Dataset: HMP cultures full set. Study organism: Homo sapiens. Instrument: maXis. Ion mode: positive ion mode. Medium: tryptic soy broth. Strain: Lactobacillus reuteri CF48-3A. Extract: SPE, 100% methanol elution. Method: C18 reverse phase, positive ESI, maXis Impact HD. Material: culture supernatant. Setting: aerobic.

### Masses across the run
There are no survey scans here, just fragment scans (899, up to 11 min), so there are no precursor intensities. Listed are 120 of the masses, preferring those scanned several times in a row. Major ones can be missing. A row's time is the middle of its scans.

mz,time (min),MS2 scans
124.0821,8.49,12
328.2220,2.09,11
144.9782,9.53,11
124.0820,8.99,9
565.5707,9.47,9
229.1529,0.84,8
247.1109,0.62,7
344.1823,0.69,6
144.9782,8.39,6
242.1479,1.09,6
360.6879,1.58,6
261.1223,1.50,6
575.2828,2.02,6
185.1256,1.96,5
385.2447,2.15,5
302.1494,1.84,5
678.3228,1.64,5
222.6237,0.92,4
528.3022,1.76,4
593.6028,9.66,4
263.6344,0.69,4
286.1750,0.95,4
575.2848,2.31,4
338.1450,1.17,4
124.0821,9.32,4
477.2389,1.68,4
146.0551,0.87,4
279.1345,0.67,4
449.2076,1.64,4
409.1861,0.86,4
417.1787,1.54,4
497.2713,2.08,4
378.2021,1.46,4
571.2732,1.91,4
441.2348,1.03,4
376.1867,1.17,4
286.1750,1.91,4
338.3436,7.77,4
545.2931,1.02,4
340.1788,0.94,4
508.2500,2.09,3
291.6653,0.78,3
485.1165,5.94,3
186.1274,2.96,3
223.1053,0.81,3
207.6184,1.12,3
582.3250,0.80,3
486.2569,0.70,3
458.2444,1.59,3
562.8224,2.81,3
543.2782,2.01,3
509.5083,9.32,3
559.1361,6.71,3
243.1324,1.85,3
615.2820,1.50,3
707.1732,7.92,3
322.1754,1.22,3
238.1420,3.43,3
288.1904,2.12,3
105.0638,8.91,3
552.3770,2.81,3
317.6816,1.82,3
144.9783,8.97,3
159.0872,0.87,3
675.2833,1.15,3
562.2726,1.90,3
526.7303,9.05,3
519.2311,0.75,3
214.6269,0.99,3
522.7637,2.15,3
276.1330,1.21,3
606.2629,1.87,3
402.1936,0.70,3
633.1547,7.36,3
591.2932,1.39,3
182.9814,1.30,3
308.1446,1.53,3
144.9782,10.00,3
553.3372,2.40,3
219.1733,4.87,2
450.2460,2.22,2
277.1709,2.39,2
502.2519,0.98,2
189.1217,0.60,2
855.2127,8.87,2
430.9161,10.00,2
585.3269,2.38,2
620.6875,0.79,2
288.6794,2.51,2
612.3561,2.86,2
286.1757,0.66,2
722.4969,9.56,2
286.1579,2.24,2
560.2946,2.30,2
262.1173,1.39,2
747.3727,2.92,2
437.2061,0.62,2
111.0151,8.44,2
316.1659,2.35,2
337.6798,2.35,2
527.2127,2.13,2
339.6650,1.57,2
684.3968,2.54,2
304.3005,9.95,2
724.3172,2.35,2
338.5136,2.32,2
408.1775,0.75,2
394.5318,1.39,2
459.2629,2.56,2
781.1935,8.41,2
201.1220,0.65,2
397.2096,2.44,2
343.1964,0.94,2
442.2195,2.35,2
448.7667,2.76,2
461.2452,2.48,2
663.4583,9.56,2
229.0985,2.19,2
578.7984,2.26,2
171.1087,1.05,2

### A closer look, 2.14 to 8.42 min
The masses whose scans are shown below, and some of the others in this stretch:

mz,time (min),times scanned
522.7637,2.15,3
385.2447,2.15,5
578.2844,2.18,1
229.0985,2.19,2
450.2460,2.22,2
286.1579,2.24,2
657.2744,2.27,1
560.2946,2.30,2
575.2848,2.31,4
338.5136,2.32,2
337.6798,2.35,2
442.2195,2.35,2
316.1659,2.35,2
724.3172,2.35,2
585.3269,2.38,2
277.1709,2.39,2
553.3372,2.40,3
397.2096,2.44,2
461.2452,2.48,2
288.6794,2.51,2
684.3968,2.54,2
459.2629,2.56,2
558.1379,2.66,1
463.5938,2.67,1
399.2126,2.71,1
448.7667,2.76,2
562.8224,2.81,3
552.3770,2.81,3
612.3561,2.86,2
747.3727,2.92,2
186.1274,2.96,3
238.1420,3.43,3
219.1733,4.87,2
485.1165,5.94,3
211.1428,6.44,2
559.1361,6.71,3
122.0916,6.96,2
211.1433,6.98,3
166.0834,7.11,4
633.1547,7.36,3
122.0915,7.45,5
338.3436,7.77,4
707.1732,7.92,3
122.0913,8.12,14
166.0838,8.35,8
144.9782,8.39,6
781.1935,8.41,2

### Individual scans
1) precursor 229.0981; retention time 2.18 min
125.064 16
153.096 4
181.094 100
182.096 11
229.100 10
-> Ion formula probably C13H13N2O2+. A better scan would help confirm this. Some main peaks are unassigned, so the spectrum may be mixed.

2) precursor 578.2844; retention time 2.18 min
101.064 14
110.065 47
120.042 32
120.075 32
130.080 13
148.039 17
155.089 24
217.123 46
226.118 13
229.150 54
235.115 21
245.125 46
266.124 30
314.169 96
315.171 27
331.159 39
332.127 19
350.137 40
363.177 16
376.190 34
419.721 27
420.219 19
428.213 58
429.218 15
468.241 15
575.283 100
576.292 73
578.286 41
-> Ion formula probably C24H44N5O9S+. A better scan would help confirm this. (p = 0.71).
Annotated peaks: 578.286 precursor; 468.241 C21H34N5O7+; 350.137 C13H24N3O6S+; 332.127 C13H22N3O5S+; 331.159 C13H23N4O6+; 226.118 C10H16N3O3+; 155.089 C9H15S+; 148.039 C8H6NO2+

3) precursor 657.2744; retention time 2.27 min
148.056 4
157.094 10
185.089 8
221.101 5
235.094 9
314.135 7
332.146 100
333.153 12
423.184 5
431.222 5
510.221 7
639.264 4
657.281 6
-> Ion C27H41N6O13+, likely [M+H]+ of C27H40N6O13; structure open. (p = 0.91).
Candidates for C27H40N6O13 [M+H]+, with the chance of each: CC(C)C(NC(=O)C(CC(=O)O)NC(=O)C1CCC(=O)N1)C(=O)N1CCCC1C(=O)NC(CO)C(=O)NC(CCC(=O)O)C(=O)O (in silico) 0.22; something else 0.78
Annotated peaks: 639.264 C27H39N6O12+ (H2O lost); 314.135 C13H20N3O6+; 221.101 C9H17O6+

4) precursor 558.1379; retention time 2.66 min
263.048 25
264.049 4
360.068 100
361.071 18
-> Ranked ion formulas (unconfirmed): C22H28N3O12S+, score 0.14.

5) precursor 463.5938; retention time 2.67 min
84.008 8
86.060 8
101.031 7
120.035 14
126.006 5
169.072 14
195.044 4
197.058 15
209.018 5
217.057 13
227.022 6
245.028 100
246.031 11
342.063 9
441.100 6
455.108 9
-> Small ions: 86.060 C4H8NO+, 84.008 C3H2NO2+.

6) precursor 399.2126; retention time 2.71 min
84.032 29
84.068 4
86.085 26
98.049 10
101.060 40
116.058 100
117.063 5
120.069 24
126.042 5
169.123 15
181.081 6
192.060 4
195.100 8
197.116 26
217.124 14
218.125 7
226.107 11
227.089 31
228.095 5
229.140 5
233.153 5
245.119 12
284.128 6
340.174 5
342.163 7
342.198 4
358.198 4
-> Small ions: 169.123 C10H17O2+, 101.060 C5H9O2+.

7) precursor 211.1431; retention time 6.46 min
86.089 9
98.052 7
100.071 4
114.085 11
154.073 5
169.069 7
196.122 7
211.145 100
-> Ion formula probably C11H19N2O2+. A better scan would help confirm this.

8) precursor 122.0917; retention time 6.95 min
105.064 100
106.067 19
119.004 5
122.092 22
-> Ion formula probably C3H12N3O2+. A better scan would help confirm this.

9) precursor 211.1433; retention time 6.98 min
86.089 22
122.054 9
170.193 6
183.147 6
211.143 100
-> Ion formula probably C11H19N2O2+.

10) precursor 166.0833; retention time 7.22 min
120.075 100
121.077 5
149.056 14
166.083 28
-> Neutral losses: NH3 to 149.056. Ranked ion formulas (unconfirmed): C4H12N3O4+, score 0.67. Top candidate: [M+H]+ of C4H11N3O4. Assuming C4H12N3O4+: fragments: 149.056 C4H9N2O4+, 120.075 C3H10N3O2+.

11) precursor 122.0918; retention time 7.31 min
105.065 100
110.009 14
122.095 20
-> Ion C3H12N3O2+, likely [M+H]+ of C3H11N3O2; structure open. (p = 0.76).
Annotated peaks: 105.065 C3H9N2O2+ (NH3 lost)

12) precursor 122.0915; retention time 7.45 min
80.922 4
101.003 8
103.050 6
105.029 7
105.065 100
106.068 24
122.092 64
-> Ion formula probably C3H12N3O2+. A better scan would help confirm this. (p = 0.86).
Annotated peaks: 122.092 precursor; 105.065 C3H9N2O2+ (NH3 lost)

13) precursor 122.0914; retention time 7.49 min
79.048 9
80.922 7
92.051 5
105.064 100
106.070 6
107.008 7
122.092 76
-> Ion formula probably C3H12N3O2+. A better scan would help confirm this. (p = 0.76).
Annotated peaks: 122.092 precursor; 105.064 C3H9N2O2+ (NH3 lost)

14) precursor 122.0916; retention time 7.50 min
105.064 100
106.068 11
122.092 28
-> Composition C3H12N3O2+; not identified further. A better scan would help confirm this.

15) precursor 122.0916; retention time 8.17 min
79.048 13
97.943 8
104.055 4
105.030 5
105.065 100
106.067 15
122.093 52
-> Neutral losses: NH3 to 105.065. Small ions: 105.065 C3H9N2O2+. Ranked ion formulas (unconfirmed): C3H12N3O2+, score 0.73. Top candidate: [M+H]+ of C3H11N3O2.

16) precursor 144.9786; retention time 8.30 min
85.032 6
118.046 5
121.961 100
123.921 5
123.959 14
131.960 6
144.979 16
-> Reads as inorganic or metal-containing ion. A better scan would help confirm this. (p = 0.57)

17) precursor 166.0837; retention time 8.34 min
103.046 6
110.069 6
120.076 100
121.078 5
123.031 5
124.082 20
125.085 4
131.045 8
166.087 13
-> Ion formula probably C7H13NNaO2+. A better scan would help confirm this.

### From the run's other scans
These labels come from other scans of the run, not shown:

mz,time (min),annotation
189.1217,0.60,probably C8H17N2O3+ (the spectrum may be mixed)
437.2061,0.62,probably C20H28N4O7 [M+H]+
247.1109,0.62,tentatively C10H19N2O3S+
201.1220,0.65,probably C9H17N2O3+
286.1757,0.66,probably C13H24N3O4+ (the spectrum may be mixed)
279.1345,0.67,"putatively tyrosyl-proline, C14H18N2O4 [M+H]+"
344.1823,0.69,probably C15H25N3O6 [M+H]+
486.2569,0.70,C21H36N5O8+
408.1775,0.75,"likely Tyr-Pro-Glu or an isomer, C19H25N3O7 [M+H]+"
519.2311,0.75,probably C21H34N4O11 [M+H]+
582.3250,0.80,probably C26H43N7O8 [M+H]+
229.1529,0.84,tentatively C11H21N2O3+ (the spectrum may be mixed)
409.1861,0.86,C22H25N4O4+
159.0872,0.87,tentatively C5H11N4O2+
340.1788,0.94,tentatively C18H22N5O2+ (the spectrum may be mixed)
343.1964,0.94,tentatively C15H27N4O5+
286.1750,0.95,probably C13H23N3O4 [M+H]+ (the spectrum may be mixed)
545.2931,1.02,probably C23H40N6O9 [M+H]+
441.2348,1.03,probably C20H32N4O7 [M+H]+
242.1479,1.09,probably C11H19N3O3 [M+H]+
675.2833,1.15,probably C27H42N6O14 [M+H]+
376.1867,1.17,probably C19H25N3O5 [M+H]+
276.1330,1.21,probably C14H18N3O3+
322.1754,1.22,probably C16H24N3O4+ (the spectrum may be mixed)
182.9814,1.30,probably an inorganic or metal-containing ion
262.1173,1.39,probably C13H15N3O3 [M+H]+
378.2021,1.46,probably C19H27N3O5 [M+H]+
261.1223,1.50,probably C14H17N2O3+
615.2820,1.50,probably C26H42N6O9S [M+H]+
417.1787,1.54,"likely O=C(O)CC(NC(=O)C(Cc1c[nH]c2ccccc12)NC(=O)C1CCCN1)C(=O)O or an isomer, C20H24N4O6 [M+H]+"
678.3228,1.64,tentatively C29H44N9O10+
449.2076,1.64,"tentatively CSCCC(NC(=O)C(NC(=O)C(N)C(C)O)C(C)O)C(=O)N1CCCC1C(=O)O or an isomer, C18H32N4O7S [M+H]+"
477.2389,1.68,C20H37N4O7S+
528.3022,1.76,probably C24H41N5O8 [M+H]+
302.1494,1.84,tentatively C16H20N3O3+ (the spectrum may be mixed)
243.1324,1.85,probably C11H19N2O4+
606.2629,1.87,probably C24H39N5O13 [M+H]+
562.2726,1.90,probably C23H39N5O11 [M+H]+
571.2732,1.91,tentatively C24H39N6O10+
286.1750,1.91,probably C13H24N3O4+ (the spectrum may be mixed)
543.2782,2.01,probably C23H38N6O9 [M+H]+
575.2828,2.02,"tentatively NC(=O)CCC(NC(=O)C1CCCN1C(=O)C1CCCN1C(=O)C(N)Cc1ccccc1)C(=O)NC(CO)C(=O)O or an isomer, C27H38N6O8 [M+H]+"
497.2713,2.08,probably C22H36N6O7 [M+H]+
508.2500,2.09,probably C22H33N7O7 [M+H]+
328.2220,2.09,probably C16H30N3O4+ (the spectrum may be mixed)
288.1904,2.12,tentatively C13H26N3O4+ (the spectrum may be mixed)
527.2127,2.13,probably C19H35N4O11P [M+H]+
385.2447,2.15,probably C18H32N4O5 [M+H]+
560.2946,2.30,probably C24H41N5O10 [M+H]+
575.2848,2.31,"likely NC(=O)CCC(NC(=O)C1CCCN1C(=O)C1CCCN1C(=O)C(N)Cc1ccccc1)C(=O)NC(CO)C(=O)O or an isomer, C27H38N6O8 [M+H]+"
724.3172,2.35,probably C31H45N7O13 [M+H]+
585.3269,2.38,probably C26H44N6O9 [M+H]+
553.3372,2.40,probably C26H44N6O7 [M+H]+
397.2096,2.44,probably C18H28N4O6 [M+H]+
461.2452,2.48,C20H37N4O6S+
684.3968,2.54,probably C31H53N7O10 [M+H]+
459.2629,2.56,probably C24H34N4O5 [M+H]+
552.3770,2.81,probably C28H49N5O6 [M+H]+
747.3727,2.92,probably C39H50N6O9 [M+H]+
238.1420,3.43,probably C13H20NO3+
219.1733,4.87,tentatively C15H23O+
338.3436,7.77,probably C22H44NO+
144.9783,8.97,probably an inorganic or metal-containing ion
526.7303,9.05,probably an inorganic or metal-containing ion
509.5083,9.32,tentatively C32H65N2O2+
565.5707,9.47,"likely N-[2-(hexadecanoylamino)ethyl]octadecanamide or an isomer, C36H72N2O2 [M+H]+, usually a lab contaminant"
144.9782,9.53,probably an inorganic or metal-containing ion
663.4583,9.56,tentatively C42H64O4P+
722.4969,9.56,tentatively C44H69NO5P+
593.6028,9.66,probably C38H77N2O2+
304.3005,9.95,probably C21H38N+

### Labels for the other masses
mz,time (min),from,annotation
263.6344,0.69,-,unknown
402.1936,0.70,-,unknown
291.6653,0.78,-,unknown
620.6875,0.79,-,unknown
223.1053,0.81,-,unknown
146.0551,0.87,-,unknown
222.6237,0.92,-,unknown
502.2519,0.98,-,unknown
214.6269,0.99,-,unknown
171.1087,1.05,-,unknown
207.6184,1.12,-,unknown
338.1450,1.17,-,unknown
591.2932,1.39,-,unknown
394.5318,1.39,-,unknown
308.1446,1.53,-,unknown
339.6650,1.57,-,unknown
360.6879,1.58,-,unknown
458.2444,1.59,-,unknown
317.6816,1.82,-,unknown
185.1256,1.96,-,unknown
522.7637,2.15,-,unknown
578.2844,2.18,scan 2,tentatively C24H44N5O9S+
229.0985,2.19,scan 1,tentatively C13H13N2O2+ (the spectrum may be mixed)
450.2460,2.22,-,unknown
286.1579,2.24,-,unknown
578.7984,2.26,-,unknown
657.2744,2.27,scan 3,probably C27H40N6O13 [M+H]+
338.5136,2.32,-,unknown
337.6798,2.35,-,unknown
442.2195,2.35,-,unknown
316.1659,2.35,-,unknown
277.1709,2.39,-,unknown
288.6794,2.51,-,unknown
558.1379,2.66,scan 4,unknown
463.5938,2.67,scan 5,unknown
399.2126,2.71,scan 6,unknown
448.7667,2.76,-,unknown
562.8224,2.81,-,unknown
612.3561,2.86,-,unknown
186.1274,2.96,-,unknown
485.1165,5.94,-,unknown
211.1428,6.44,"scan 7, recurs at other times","tentatively C11H19N2O2+ (perhaps background, or a peak's tail)"
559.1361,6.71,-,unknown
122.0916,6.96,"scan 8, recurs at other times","tentatively C3H12N3O2+ (perhaps background, or a peak's tail)"
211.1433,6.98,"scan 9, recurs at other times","tentatively C11H19N2O2+ (perhaps background, or a peak's tail)"
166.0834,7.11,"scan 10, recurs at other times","unknown (perhaps background, or a peak's tail)"
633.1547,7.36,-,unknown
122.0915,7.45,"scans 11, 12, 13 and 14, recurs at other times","probably C3H11N3O2 [M+H]+ (perhaps background, or a peak's tail)"
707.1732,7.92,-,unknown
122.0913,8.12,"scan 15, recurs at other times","unknown (perhaps background, or a peak's tail)"
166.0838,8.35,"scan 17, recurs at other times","tentatively C7H13NNaO2+ (perhaps background, or a peak's tail)"
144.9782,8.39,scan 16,probably an inorganic or metal-containing ion
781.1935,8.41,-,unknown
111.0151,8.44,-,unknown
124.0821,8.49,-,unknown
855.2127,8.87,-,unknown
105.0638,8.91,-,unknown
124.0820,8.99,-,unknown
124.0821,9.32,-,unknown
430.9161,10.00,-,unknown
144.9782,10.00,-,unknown